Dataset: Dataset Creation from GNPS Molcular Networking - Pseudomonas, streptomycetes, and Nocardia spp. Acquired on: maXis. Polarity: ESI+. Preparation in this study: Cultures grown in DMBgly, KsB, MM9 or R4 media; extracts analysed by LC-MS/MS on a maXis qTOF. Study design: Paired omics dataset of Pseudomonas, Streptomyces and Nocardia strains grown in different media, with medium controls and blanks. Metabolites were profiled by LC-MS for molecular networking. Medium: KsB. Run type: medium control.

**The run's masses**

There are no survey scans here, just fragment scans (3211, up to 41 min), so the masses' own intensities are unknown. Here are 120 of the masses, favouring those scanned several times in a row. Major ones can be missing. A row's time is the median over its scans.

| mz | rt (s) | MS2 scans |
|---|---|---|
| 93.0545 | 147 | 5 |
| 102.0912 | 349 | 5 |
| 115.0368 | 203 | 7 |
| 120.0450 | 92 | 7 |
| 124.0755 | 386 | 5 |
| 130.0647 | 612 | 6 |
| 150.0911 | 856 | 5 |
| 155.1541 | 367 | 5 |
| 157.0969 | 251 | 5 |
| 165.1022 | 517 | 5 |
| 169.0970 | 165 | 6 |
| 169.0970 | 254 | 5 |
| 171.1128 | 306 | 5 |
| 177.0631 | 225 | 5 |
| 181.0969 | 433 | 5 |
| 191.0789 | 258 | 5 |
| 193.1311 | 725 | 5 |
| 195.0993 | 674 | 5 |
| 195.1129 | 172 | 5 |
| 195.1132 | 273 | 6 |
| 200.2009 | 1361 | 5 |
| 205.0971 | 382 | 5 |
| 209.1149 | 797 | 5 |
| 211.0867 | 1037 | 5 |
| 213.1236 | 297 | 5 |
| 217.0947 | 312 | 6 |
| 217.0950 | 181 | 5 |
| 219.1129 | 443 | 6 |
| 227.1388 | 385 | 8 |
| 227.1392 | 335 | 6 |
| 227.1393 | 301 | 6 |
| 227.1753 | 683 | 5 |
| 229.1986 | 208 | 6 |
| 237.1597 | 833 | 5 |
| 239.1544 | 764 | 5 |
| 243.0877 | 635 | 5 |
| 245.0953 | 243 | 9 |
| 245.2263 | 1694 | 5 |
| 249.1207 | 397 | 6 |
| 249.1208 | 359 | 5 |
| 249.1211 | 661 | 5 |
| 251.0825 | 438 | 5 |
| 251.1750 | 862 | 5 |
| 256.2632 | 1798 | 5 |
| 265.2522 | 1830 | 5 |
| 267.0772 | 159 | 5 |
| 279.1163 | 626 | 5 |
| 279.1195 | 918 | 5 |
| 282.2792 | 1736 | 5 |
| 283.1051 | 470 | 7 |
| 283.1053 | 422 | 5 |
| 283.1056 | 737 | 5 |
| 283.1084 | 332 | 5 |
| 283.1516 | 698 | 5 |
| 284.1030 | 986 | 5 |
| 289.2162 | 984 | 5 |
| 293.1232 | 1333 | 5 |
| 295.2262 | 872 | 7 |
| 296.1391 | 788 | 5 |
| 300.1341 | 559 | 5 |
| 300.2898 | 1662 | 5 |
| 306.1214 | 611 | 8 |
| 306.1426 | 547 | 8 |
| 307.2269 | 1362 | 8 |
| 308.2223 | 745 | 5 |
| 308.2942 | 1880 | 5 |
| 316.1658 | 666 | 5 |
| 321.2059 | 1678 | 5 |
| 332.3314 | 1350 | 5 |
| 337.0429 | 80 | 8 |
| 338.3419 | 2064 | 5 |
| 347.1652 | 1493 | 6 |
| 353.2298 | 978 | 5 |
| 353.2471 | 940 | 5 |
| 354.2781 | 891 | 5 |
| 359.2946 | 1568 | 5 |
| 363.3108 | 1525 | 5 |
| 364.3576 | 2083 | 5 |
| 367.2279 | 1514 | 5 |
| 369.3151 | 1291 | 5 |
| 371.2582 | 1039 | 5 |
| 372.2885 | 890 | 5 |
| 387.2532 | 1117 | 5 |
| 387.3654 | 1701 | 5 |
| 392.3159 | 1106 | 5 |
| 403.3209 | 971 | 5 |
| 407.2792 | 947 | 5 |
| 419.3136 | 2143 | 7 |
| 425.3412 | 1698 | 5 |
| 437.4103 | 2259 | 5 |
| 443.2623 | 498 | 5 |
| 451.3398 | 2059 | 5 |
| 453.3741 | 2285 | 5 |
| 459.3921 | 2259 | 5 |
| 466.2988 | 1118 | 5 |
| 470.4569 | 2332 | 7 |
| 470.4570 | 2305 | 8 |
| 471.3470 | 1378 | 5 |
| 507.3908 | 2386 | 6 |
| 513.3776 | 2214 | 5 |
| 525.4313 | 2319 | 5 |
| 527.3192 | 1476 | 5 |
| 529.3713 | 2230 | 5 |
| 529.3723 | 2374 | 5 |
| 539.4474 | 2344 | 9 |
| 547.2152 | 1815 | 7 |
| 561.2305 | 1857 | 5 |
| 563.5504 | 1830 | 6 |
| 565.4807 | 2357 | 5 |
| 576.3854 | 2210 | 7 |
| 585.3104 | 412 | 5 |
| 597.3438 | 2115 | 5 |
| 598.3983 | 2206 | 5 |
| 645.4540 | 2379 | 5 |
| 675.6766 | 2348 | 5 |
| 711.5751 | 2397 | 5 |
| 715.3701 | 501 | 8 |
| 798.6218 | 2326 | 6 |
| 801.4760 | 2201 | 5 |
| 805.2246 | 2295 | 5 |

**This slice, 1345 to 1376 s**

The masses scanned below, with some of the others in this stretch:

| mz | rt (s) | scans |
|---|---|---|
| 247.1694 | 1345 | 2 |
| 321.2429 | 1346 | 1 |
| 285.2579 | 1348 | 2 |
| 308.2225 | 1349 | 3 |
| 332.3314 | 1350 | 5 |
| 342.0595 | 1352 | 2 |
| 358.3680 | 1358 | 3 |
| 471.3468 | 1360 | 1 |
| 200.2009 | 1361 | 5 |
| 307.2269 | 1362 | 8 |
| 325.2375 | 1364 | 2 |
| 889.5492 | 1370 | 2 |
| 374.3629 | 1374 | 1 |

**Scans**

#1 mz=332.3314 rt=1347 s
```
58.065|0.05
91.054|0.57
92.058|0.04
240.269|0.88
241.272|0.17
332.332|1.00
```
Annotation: Benzyl-dimethyl-tetradecylammonium, CCCCCCCCCCCCCC[N+](C)(C)Cc1ccccc1 or a close isomer (C23H42N, [M]+). Estimated probability 0.96. Likely class: Benzene and substituted derivatives.
Peak assignments:
58.065 = C3H8N+
91.054 = C7H7+
240.269 = C16H34N+ loss of C7H8
332.332 = C23H42N+ (precursor)

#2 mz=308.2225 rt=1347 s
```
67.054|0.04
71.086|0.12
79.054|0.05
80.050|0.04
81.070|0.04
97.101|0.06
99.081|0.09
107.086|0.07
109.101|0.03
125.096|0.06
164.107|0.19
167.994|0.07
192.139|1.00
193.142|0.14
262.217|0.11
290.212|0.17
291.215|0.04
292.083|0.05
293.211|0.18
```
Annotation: Ion formula C18H30NO3+; adduct and structure open. Estimated probability 1.00.
Peak assignments:
67.054 = C5H7+
71.086 = C5H11+
79.054 = C6H7+
81.070 = C6H9+
97.101 = C7H13+
99.081 = C6H11O+
107.086 = C8H11+
125.096 = C8H13O+
164.107 = C10H14NO+
192.139 = C12H18NO+
262.217 = C17H28NO+ loss of CH2O2
290.212 = C18H28NO2+ loss of H2O

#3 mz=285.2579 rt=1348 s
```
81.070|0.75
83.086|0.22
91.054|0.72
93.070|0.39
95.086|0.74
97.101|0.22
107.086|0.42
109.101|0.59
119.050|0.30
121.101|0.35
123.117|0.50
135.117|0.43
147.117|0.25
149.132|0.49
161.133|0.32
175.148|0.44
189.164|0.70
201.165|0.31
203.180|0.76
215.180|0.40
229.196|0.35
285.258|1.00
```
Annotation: Losses from the precursor: C4H8 to 229.196. Fragments with one fitting formula: 161.133 C12H17+, 149.132 C11H17+, 147.117 C11H15+, 135.117 C10H15+, 123.117 C9H15+, 121.101 C9H13+, 109.101 C8H13+, 107.086 C8H11+, 97.101 C7H13+, 95.086 C7H11+, 93.070 C7H9+, 91.054 C7H7+, 83.086 C6H11+, 81.070 C6H9+. Commonly read as 91.054 (benzyl or tropylium), though other structures fit.

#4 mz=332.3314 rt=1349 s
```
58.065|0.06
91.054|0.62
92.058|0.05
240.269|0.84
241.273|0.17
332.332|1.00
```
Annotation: Benzyl-dimethyl-tetradecylammonium, CCCCCCCCCCCCCC[N+](C)(C)Cc1ccccc1 or a close isomer (C23H42N, [M]+). Estimated probability 0.96. Likely class: Benzene and substituted derivatives.
Peak assignments:
58.065 = C3H8N+
91.054 = C7H7+
240.269 = C16H34N+ loss of C7H8
332.332 = C23H42N+ (precursor)

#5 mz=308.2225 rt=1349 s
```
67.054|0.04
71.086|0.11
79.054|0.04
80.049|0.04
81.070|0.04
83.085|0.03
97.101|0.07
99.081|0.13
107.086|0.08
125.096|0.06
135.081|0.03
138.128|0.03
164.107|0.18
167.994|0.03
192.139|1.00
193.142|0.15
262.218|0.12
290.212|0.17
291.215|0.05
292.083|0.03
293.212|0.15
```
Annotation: Ion formula C18H30NO3+; adduct and structure open. Estimated probability 1.00.
Peak assignments:
71.086 = C5H11+
79.054 = C6H7+
81.070 = C6H9+
97.101 = C7H13+
99.081 = C6H11O+
107.086 = C8H11+
125.096 = C8H13O+
164.107 = C10H14NO+
192.139 = C12H18NO+
262.218 = C17H28NO+ loss of CH2O2
290.212 = C18H28NO2+ loss of H2O

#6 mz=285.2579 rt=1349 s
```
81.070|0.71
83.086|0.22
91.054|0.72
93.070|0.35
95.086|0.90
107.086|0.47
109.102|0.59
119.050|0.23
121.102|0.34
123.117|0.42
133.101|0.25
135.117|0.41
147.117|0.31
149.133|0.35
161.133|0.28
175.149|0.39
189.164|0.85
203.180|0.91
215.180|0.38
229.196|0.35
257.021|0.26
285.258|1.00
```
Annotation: Ion formula C21H33+; adduct and structure open. Estimated probability 1.00.
Peak assignments:
81.070 = C6H9+
83.086 = C6H11+
91.054 = C7H7+
93.070 = C7H9+
95.086 = C7H11+
107.086 = C8H11+
109.102 = C8H13+
121.102 = C9H13+
123.117 = C9H15+
133.101 = C10H13+
135.117 = C10H15+
147.117 = C11H15+
149.133 = C11H17+
161.133 = C12H17+
175.149 = C13H19+
189.164 = C14H21+ loss of C7H12
203.180 = C15H23+ loss of C6H10
215.180 = C16H23+ loss of C5H10
229.196 = C17H25+ loss of C4H8
285.258 = C21H33+ (precursor)

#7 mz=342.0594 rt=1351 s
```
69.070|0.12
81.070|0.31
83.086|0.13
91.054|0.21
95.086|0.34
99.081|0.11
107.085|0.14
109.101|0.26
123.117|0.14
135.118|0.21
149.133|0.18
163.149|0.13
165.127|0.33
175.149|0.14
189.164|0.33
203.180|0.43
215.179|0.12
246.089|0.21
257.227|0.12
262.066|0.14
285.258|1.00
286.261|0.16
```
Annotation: Fragments with one fitting formula: 135.118 C10H15+, 123.117 C9H15+, 109.101 C8H13+, 107.085 C8H11+, 99.081 C6H11O+, 95.086 C7H11+, 91.054 C7H7+, 83.086 C6H11+, 81.070 C6H9+, 69.070 C5H9+. Commonly read as 91.054 (benzyl or tropylium), though other structures fit.

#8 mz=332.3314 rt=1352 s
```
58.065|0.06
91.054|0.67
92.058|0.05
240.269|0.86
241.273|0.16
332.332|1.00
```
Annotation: Benzyl-dimethyl-tetradecylammonium, CCCCCCCCCCCCCC[N+](C)(C)Cc1ccccc1 or a close isomer (C23H42N, [M]+). Estimated probability 0.96. Likely class: Benzene and substituted derivatives.
Peak assignments:
58.065 = C3H8N+
91.054 = C7H7+
240.269 = C16H34N+ loss of C7H8
332.332 = C23H42N+ (precursor)

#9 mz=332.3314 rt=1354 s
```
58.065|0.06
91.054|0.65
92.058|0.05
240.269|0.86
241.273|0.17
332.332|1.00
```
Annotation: Benzyl-dimethyl-tetradecylammonium, CCCCCCCCCCCCCC[N+](C)(C)Cc1ccccc1 or a close isomer (C23H42N, [M]+). Estimated probability 0.96. Likely class: Benzene and substituted derivatives.
Peak assignments:
58.065 = C3H8N+
91.054 = C7H7+
240.269 = C16H34N+ loss of C7H8
332.332 = C23H42N+ (precursor)

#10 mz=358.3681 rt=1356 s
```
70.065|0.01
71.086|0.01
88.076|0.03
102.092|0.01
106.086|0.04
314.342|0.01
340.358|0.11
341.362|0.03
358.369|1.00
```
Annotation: Ion formula C22H48NO2+; adduct and structure open. Estimated probability 1.00.
Peak assignments:
71.086 = C5H11+
314.342 = C20H44NO+ loss of C2H4O
340.358 = C22H46NO+ loss of H2O
358.369 = C22H48NO2+ (precursor)

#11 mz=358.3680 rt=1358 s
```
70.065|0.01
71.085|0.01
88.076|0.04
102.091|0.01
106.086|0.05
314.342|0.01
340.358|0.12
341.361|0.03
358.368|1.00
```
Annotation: Ion formula C22H48NO2+; adduct and structure open. Estimated probability 1.00.
Peak assignments:
71.085 = C5H11+
314.342 = C20H44NO+ loss of C2H4O
340.358 = C22H46NO+ loss of H2O
358.368 = C22H48NO2+ (precursor)

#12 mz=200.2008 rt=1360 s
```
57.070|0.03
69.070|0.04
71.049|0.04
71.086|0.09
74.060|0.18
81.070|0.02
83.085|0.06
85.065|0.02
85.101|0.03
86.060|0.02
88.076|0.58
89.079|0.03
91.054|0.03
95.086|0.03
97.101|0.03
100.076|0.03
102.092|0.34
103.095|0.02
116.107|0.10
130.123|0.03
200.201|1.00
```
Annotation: [M+H]+ of C12H25NO; probably Dodecanamide, CCCCCCCCCCCC(N)=O or a near isomer. Estimated probability 0.80. Likely class: Fatty Acyls.
Peak assignments:
57.070 = C4H9+
69.070 = C5H9+
71.049 = C4H7O+
71.086 = C5H11+
74.060 = C3H8NO+
81.070 = C6H9+
83.085 = C6H11+
85.101 = C6H13+
88.076 = C4H10NO+
95.086 = C7H11+
97.101 = C7H13+
100.076 = C5H10NO+
102.092 = C5H12NO+ loss of C7H14
116.107 = C6H14NO+ loss of C6H12
130.123 = C7H16NO+ loss of C5H10
200.201 = C12H26NO+ (precursor)

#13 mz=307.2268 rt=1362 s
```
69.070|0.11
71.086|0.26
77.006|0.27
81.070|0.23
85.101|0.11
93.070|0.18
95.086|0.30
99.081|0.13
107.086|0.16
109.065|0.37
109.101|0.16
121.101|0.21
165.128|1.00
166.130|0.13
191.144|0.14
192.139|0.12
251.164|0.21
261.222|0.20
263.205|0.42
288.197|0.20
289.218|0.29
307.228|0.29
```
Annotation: Ion formula C19H31O3+; adduct and structure open. Estimated probability 1.00.
Peak assignments:
69.070 = C5H9+
71.086 = C5H11+
81.070 = C6H9+
85.101 = C6H13+
93.070 = C7H9+
95.086 = C7H11+
99.081 = C6H11O+
107.086 = C8H11+
109.065 = C7H9O+
109.101 = C8H13+
121.101 = C9H13+
165.128 = C11H17O+
191.144 = C13H19O+
251.164 = C15H23O3+ loss of C4H8
261.222 = C18H29O+ loss of CH2O2
289.218 = C19H29O2+ loss of H2O
307.228 = C19H31O3+ (precursor)

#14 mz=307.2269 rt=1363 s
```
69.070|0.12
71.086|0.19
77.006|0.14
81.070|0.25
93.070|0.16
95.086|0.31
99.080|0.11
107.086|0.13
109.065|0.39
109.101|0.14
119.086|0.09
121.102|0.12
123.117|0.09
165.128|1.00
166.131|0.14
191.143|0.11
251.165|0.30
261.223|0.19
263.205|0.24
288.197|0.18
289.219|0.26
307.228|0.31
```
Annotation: Ion formula C19H31O3+; adduct and structure open. Estimated probability 1.00.
Peak assignments:
69.070 = C5H9+
71.086 = C5H11+
81.070 = C6H9+
93.070 = C7H9+
95.086 = C7H11+
99.080 = C6H11O+
107.086 = C8H11+
109.065 = C7H9O+
109.101 = C8H13+
119.086 = C9H11+
121.102 = C9H13+
123.117 = C9H15+
165.128 = C11H17O+
191.143 = C13H19O+
251.165 = C15H23O3+ loss of C4H8
261.223 = C18H29O+ loss of CH2O2
307.228 = C19H31O3+ (precursor)

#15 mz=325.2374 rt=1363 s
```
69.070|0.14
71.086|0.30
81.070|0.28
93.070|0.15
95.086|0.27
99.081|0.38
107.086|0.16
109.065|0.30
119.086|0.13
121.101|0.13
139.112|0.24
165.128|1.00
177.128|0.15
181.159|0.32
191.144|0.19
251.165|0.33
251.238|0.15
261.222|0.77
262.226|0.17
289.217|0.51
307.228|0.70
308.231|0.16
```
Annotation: C19H33O4+; most likely C19H32O4 as [M+H]+. No structure assigned. Estimated probability 0.93.
Peak assignments:
69.070 = C5H9+
71.086 = C5H11+
81.070 = C6H9+
93.070 = C7H9+
95.086 = C7H11+
99.081 = C6H11O+
107.086 = C8H11+
109.065 = C7H9O+
119.086 = C9H11+
121.101 = C9H13+
139.112 = C9H15O+
165.128 = C11H17O+
177.128 = C12H17O+
181.159 = C12H21O+
191.144 = C13H19O+
251.165 = C15H23O3+ loss of C4H10O
251.238 = C17H31O+ loss of C2H2O3
261.222 = C18H29O+ loss of CH2O2 + H2O
289.217 = C19H29O2+ loss of 2 H2O
307.228 = C19H31O3+ loss of H2O

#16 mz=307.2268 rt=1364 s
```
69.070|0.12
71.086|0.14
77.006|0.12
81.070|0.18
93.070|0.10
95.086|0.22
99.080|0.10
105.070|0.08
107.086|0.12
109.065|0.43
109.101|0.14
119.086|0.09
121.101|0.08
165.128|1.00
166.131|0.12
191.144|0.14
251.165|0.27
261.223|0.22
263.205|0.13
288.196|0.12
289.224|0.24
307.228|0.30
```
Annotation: Appears at about the same time as scan 15, and together they fit one molecule, C19H32O4, as [M+H]+ there and [M+H-H2O]+ here. The ion is then C19H31O3+.
Peak assignments:
69.070 = C5H9+
71.086 = C5H11+
81.070 = C6H9+
93.070 = C7H9+
95.086 = C7H11+
99.080 = C6H11O+
105.070 = C8H9+
107.086 = C8H11+
109.065 = C7H9O+
109.101 = C8H13+
119.086 = C9H11+
121.101 = C9H13+
165.128 = C11H17O+
191.144 = C13H19O+
251.165 = C15H23O3+ loss of C4H8
261.223 = C18H29O+ loss of CH2O2
307.228 = C19H31O3+ (precursor)

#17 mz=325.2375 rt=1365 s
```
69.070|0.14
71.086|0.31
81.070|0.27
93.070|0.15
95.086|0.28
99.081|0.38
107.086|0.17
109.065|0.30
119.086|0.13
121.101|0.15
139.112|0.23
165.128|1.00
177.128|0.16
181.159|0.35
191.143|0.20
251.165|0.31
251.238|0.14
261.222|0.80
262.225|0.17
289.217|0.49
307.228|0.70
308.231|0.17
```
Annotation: C19H33O4+; most likely C19H32O4 as [M+H]+. No structure assigned. Estimated probability 0.94.
Peak assignments:
69.070 = C5H9+
71.086 = C5H11+
81.070 = C6H9+
93.070 = C7H9+
95.086 = C7H11+
99.081 = C6H11O+
107.086 = C8H11+
109.065 = C7H9O+
119.086 = C9H11+
121.101 = C9H13+
139.112 = C9H15O+
165.128 = C11H17O+
177.128 = C12H17O+
181.159 = C12H21O+
191.143 = C13H19O+
251.165 = C15H23O3+ loss of C4H10O
251.238 = C17H31O+ loss of C2H2O3
261.222 = C18H29O+ loss of CH2O2 + H2O
289.217 = C19H29O2+ loss of 2 H2O
307.228 = C19H31O3+ loss of H2O

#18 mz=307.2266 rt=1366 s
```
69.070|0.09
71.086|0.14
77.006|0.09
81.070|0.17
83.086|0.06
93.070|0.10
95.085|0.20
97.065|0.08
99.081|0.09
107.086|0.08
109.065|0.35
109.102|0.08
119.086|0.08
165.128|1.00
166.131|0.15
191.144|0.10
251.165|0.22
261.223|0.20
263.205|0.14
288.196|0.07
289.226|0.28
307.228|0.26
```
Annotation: Appears at about the same time as scan 15, and together they fit one molecule, C19H32O4, as [M+H]+ there and [M+H-H2O]+ here. So this ion is probably C19H31O3+.
Structure candidates for C19H30O3 [M+H]+, most likely first:
9-(3-methyl-5-pentylfuran-2-yl)non-8-enoic acid, CCCCCc1cc(C)c(C=CCCCCCCC(=O)O)o1 (0.17)
not listed (0.83)
Peak assignments:
69.070 = C5H9+
71.086 = C5H11+
81.070 = C6H9+
83.086 = C6H11+
93.070 = C7H9+
95.085 = C7H11+
97.065 = C6H9O+
99.081 = C6H11O+
107.086 = C8H11+
109.065 = C7H9O+
109.102 = C8H13+
119.086 = C9H11+
165.128 = C11H17O+
191.144 = C13H19O+
251.165 = C15H23O3+ loss of C4H8
261.223 = C18H29O+ loss of CH2O2
307.228 = C19H31O3+ (precursor)

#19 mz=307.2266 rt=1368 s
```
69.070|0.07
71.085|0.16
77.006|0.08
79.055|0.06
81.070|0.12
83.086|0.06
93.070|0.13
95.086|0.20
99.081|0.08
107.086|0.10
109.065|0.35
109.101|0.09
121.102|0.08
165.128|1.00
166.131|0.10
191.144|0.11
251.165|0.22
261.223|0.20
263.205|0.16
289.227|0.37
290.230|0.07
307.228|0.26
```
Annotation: Elutes with scan 15, and together they fit one molecule, C19H32O4, as [M+H]+ there and [M+H-H2O]+ here. The ion is then C19H31O3+.
Structure candidates for C19H30O3 [M+H]+, most likely first:
9-(3-methyl-5-pentylfuran-2-yl)non-8-enoic acid, CCCCCc1cc(C)c(C=CCCCCCCC(=O)O)o1 (0.17)
not listed (0.83)
Peak assignments:
69.070 = C5H9+
71.085 = C5H11+
79.055 = C6H7+
81.070 = C6H9+
83.086 = C6H11+
93.070 = C7H9+
95.086 = C7H11+
99.081 = C6H11O+
107.086 = C8H11+
109.065 = C7H9O+
109.101 = C8H13+
121.102 = C9H13+
165.128 = C11H17O+
191.144 = C13H19O+
251.165 = C15H23O3+ loss of C4H8
261.223 = C18H29O+ loss of CH2O2
307.228 = C19H31O3+ (precursor)

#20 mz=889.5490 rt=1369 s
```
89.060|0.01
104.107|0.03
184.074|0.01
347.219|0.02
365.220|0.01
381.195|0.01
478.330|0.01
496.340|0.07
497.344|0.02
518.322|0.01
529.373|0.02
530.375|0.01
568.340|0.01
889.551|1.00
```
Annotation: Fragments with one fitting formula: 104.107 C5H14NO+, 89.060 C4H9O2+. Commonly read as 104.107 (choline), though other structures fit.

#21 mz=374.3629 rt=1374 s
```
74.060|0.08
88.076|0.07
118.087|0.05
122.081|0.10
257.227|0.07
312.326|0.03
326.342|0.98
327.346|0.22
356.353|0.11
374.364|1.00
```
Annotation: Tentatively N,N-bis(2-hydroxyethyl)octadecan-1-amine oxide, CCCCCCCCCCCCCCCCCC[N+]([O-])(CCO)CCO or a related isomer (C22H47NO3, [M+H]+). Estimated probability 0.63. Likely class: Organonitrogen compounds.
Peak assignments:
74.060 = C3H8NO+
88.076 = C4H10NO+
118.087 = C5H12NO2+
122.081 = C4H12NO3+
326.342 = C21H44NO+ loss of CH4O2
356.353 = C22H46NO2+ loss of H2O
374.364 = C22H48NO3+ (precursor)

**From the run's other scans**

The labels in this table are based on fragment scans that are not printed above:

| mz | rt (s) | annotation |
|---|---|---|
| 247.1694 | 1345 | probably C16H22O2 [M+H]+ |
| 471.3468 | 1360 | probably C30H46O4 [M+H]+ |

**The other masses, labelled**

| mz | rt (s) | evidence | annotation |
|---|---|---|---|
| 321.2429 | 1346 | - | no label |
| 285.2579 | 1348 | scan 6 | C21H33+ |
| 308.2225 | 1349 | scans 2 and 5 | C18H30NO3+ |
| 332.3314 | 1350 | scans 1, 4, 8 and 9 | Benzyl-dimethyl-tetradecylammonium or an isomer, C23H42N [M]+, usually a lab contaminant |
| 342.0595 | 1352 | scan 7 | no label |
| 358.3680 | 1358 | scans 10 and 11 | C22H48NO2+ |
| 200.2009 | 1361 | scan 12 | likely Dodecanamide or an isomer, C12H25NO [M+H]+, usually a lab contaminant |
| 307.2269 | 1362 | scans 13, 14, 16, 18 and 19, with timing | probably [M+H-H2O]+ of the molecule that gives 325.2375 (C19H32O4) |
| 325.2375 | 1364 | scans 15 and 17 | probably C19H32O4 [M+H]+ |
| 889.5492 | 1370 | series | probably a PEG-type polymer or detergent, in a series 44.026 Da apart in neutral mass |
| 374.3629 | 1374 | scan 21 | tentatively N,N-bis(2-hydroxyethyl)octadecan-1-amine oxide or an isomer, C22H47NO3 [M+H]+, usually a lab contaminant |

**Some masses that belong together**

- At 1364 s, 2 masses probably come from one molecule, C19H32O4: 325.2375 [M+H]+ and 307.2269 [M+H-H2O]+.